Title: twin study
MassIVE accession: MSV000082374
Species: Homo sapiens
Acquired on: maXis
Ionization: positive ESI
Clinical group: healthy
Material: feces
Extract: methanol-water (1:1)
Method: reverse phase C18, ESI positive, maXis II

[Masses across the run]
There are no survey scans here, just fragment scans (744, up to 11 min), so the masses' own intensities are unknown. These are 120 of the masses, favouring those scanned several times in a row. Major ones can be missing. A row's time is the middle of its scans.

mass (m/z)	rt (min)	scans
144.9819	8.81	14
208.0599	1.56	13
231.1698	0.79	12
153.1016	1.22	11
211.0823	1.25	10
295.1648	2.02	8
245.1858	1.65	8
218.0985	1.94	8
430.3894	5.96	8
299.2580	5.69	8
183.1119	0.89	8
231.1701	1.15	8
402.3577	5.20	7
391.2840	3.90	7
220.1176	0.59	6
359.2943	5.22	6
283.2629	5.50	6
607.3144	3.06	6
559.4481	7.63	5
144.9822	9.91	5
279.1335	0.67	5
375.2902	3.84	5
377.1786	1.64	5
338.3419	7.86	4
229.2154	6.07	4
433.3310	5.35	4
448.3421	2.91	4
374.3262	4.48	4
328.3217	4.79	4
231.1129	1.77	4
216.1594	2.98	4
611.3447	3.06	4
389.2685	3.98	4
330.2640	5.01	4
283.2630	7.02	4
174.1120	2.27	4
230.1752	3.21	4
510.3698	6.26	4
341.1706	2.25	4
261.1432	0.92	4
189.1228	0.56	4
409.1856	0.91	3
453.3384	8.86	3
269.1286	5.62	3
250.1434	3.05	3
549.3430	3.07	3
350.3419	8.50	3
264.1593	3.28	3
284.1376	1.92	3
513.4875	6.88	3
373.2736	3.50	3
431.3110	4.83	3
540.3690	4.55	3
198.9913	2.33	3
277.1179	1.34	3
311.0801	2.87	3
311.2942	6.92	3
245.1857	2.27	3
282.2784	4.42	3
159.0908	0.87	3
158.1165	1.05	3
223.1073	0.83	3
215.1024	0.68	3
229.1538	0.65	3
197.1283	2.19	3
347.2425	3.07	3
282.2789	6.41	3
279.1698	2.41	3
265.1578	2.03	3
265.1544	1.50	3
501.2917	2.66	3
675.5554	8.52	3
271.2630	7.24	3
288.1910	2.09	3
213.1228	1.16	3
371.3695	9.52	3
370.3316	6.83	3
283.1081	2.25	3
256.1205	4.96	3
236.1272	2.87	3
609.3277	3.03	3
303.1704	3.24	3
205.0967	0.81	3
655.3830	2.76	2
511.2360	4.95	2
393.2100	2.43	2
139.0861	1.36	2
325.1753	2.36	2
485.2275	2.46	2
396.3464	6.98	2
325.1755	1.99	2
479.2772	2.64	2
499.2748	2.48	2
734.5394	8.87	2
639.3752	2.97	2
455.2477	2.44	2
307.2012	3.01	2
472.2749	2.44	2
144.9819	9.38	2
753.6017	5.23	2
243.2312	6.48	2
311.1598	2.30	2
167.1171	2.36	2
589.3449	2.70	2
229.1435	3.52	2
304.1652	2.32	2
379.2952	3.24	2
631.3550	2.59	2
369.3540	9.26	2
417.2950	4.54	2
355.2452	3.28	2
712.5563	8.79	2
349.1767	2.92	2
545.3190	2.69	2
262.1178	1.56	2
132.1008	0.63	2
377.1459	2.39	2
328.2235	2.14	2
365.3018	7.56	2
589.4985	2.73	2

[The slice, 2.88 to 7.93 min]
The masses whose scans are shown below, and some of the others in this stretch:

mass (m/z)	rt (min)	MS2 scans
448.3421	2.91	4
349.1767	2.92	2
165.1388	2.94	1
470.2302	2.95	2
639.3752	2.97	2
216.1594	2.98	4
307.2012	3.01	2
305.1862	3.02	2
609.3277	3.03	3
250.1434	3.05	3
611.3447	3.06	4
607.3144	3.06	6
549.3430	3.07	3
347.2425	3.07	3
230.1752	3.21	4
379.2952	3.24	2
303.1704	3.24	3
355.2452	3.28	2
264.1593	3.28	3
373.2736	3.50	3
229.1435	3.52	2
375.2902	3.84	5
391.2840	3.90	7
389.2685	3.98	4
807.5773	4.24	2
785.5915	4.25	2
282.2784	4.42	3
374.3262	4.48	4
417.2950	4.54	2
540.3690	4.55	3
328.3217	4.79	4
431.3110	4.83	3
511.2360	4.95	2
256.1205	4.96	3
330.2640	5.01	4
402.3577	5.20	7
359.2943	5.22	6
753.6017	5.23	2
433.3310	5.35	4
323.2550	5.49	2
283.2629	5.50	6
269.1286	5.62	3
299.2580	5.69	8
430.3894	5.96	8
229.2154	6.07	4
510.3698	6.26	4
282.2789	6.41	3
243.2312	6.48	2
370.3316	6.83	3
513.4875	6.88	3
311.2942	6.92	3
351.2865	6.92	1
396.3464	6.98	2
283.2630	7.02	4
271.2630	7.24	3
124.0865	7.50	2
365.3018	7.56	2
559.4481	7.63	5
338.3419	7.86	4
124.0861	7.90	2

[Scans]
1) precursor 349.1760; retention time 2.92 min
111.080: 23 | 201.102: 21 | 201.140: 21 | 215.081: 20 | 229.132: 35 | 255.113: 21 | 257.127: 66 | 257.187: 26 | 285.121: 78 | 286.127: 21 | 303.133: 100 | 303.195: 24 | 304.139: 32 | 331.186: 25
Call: Neutral losses: C2H6O to 303.133. Likely formula C18H24N2O5 ([M+H]+, ion C18H25N2O5+). This scan alone may not settle the call.

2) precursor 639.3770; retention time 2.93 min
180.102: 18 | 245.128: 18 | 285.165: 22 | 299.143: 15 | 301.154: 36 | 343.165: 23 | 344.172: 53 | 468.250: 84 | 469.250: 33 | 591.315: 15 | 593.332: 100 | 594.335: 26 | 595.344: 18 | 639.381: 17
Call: Neutral losses: C2H6O to 593.332. Best ion formula, uncertain: C35H51N4O7+. This scan alone may not settle the call.

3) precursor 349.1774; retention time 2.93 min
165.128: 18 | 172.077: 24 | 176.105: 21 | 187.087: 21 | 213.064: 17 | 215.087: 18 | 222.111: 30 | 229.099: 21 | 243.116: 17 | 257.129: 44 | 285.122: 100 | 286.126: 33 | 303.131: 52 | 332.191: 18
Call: Best ion formula, uncertain: C18H25N2O5+. This scan alone may not settle the call.

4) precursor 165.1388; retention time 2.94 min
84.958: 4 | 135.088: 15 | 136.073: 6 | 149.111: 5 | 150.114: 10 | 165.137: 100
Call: [M+H]+ of C10H16N2; best candidate, uncertain: 1-N,1-N,4-N,4-N-tetramethylbenzene-1,4-diamine, CN(C)c1ccc(N(C)C)cc1.

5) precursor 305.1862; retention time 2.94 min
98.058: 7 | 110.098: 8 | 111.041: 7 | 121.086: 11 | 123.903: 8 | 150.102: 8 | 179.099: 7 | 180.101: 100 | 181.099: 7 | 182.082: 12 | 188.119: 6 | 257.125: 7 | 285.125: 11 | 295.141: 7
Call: Likely formula C17H24N2O3 ([M+H]+, ion C17H25N2O3+). This scan alone may not settle the call.

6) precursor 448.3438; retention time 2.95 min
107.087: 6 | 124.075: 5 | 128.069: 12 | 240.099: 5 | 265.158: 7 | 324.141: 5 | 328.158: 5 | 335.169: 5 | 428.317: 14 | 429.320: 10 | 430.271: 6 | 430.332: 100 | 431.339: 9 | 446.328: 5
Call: Neutral losses: H2O to 430.332. The ion is C27H46NO4+. Likely class: Steroids and steroid derivatives. This scan alone may not settle the call.

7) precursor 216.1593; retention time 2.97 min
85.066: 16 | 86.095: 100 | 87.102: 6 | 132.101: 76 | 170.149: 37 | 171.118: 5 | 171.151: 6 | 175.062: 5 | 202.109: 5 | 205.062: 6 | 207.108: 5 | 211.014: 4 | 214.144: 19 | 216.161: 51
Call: Small ions: 86.095 C5H12N+, 85.066 C5H9O+. Often a marker: 86.095 (leucine or isoleucine immonium); isomers are possible.

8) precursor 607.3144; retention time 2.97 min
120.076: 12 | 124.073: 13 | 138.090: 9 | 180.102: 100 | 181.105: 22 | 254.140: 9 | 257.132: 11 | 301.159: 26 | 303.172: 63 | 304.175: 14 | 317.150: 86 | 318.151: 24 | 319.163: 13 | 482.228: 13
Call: Likely formula C33H42N4O7 ([M+H]+, ion C33H43N4O7+). Likely class: Tetrapyrroles and derivatives. This scan alone may not settle the call.

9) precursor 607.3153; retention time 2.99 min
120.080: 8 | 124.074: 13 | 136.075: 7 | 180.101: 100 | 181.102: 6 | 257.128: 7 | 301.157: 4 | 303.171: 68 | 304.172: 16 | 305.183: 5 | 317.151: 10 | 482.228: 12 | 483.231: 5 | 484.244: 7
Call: Likely formula C33H42N4O7 ([M+H]+, ion C33H43N4O7+). Likely class: Tetrapyrroles and derivatives.

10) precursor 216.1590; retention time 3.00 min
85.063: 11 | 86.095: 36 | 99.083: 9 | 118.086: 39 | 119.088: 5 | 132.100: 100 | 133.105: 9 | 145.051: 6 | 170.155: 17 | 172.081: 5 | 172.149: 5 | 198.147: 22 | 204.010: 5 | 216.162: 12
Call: Neutral losses: H2O to 198.147. Likely formula C11H21NO3 ([M+H]+, ion C11H22NO3+). Likely class: Carboxylic acids and derivatives. This scan alone may not settle the call.

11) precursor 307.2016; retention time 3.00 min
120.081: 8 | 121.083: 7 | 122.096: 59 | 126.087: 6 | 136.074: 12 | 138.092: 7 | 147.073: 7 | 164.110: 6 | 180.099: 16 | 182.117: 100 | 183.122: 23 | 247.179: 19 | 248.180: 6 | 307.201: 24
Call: Neutral losses: C2H4O2 to 247.179. Best ion formula, uncertain: C17H27N2O3+.

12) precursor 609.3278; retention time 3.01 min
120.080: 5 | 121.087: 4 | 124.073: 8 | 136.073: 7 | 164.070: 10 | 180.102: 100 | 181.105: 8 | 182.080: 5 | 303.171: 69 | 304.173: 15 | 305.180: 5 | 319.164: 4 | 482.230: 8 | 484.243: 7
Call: Likely formula C33H44N4O7 ([M+H]+, ion C33H45N4O7+). Likely class: Tetrapyrroles and derivatives.

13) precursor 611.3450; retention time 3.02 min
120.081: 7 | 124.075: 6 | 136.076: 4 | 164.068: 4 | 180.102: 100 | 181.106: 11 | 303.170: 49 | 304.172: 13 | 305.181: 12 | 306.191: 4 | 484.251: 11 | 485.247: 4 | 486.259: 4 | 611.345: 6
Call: Likely formula C33H46N4O7 ([M+H]+, ion C33H47N4O7+). Likely class: Tetrapyrroles and derivatives.

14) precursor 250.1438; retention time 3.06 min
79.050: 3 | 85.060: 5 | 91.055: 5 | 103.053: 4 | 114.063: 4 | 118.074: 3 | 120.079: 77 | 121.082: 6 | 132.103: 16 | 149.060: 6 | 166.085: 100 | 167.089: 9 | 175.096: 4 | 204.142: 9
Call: The ion is C14H20NO3+. This scan alone may not settle the call.

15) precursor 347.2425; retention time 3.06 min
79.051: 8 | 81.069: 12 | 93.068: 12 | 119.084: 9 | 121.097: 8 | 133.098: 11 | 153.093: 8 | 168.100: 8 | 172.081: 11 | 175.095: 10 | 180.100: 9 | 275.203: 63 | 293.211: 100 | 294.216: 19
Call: Neutral losses: 3 H2O to 293.211. Best ion formula, uncertain: C18H35O6+.
Possible structures for C18H34O6 [M+H]+ (probability):
  Phloionic acid, O=C(O)CCCCCCCC(O)C(O)CCCCCCCC(=O)O: 0.39
  something else: 0.61

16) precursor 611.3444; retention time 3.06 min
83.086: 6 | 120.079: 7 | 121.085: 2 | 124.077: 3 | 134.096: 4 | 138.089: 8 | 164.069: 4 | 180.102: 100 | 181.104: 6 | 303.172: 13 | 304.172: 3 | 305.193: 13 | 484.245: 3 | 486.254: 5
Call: Likely formula C33H46N4O7 ([M+H]+, ion C33H47N4O7+). Likely class: Tetrapyrroles and derivatives. This scan alone may not settle the call.

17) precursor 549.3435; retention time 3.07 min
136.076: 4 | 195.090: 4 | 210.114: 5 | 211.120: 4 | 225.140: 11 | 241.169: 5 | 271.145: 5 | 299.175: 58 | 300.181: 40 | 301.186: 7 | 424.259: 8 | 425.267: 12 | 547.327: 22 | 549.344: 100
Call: Likely formula C32H44N4O4 ([M+H]+, ion C32H45N4O4+). Likely class: Tetrapyrroles and derivatives. This scan alone may not settle the call.

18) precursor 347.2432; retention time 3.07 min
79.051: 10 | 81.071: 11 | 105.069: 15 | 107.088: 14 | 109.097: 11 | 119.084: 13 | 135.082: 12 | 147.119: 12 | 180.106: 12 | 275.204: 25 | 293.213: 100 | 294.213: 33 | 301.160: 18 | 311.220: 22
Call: Neutral losses: 2 H2O to 311.220. Best ion formula, uncertain: C18H35O6+.

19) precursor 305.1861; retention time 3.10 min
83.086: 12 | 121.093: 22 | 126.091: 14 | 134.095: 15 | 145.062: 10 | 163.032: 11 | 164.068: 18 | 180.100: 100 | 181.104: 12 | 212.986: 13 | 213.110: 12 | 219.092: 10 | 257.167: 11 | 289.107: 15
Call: Likely formula C17H24N2O3 ([M+H]+, ion C17H25N2O3+). This scan alone may not settle the call.

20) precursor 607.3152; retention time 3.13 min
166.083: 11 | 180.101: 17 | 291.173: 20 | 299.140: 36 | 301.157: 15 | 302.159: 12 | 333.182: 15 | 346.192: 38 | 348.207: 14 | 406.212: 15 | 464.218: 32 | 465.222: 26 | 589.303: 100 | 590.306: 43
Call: Neutral losses: H2O to 589.303. Best ion formula, uncertain: C33H43N4O7+. Likely class: Tetrapyrroles and derivatives. This scan alone may not settle the call.

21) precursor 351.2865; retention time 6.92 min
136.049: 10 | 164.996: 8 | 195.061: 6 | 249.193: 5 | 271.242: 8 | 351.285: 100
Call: The ion is C20H40NaO3+. Another ion of the same compound would help confirm this.

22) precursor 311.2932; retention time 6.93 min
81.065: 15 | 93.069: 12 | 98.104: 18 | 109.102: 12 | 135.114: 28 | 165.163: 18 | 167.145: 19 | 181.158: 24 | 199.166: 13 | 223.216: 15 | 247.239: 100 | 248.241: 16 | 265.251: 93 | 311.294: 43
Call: Neutral losses: C2H6O to 265.251. Likely formula C20H38O2 ([M+H]+, ion C20H39O2+). Likely class: Fatty Acyls.

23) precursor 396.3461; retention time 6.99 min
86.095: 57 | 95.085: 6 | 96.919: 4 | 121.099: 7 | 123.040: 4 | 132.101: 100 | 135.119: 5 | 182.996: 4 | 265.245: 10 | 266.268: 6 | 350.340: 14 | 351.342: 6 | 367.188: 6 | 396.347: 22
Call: Neutral losses: CH2O2 to 350.340. Tentatively the lipid FA 18:1 amide of leucine (C24H45NO3, [M+H]+). This scan alone may not settle the call.

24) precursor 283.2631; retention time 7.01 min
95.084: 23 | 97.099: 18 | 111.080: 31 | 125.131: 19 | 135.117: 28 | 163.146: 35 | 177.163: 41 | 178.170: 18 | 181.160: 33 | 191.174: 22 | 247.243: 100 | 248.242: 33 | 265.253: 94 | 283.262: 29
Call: Neutral losses: H2O to 265.253. The ion is C18H35O2+.

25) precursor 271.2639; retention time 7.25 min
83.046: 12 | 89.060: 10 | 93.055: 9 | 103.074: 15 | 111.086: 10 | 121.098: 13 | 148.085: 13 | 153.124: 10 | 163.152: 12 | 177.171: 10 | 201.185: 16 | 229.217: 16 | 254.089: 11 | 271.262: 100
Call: Neutral losses: C3H6 to 229.217. Tentatively Methyl hexadecanoate, CCCCCCCCCCCCCCCC(=O)OC or a related isomer (C17H34O2, [M+H]+).

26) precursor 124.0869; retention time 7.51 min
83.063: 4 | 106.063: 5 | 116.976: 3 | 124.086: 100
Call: The ion is C6H10N3+. This scan alone may not settle the call.

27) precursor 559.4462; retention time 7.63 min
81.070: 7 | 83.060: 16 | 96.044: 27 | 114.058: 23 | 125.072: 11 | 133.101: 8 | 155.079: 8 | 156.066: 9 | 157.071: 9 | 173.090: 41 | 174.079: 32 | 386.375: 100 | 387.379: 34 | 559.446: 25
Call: Best ion formula, uncertain: C36H61O4+. What was isolated is the M+2 isotope of that ion.

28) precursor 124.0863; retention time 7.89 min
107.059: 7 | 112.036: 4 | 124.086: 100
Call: Neutral losses: NH3 to 107.059. Likely formula C6H9N3 ([M+H]+, ion C6H10N3+). This scan alone may not settle the call.
Possible structures for C6H9N3 [M+H]+ (probability):
  2-amino-4,6-dimethylpyrimidine, Cc1cc(C)nc(N)n1: 0.29
  benzene-1,3,5-triamine, Nc1cc(N)cc(N)c1: 0.06
  something else: 0.65

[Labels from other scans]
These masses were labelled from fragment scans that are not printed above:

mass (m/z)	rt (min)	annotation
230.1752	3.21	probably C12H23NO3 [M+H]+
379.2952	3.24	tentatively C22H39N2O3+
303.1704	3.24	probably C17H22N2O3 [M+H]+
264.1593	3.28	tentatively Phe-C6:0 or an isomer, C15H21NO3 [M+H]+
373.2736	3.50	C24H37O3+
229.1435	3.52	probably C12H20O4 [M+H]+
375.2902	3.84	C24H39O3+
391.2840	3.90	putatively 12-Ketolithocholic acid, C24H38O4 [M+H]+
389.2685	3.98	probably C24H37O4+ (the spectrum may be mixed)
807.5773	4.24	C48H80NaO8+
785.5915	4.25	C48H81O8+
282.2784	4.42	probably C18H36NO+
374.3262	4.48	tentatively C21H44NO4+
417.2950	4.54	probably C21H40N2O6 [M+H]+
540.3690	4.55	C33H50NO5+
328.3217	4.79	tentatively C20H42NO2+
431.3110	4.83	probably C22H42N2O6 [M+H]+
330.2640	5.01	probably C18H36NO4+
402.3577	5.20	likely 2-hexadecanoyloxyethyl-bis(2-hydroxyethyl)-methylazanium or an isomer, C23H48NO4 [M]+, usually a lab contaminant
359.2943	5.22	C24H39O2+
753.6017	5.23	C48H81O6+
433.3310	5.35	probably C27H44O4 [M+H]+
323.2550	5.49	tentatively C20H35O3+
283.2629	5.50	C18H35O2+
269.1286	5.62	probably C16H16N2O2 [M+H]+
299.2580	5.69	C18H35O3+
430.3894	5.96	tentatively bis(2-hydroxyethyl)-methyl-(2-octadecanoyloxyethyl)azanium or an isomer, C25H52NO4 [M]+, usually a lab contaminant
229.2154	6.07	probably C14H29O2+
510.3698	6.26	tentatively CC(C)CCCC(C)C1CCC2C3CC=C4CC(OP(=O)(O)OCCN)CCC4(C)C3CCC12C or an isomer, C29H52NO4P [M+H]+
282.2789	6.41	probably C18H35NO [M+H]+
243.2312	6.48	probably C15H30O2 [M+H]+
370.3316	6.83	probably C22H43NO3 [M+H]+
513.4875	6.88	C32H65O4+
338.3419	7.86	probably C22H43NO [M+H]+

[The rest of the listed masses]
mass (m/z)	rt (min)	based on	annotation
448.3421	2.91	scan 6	probably C27H46NO4+
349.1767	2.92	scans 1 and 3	probably C18H24N2O5 [M+H]+
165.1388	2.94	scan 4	tentatively 1-N,1-N,4-N,4-N-tetramethylbenzene-1,4-diamine, C10H16N2 [M+H]+
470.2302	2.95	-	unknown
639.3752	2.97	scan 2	tentatively C35H51N4O7+
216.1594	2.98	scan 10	probably C11H21NO3 [M+H]+
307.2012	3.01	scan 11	tentatively C17H27N2O3+
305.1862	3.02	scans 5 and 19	probably C17H24N2O3 [M+H]+
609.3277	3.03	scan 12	probably C33H44N4O7 [M+H]+
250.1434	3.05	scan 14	probably C14H20NO3+
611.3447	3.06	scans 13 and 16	probably C33H46N4O7 [M+H]+
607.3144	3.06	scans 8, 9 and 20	probably C33H42N4O7 [M+H]+
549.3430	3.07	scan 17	probably C32H44N4O4 [M+H]+
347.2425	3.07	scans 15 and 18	tentatively C18H35O6+
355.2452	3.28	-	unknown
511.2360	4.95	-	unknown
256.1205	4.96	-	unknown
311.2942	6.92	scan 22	probably C20H38O2 [M+H]+
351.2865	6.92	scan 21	probably C20H40NaO3+
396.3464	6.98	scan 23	tentatively FA 18:1 amide of leucine, C24H45NO3 [M+H]+
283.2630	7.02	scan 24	probably C18H35O2+
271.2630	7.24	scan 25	tentatively Methyl hexadecanoate or an isomer, C17H34O2 [M+H]+
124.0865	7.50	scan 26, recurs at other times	probably C6H10N3+ (perhaps background, or a peak's tail)
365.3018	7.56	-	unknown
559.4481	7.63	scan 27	perhaps an isotope peak of C36H61O4+
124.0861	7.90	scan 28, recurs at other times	probably C6H9N3 [M+H]+ (perhaps background, or a peak's tail)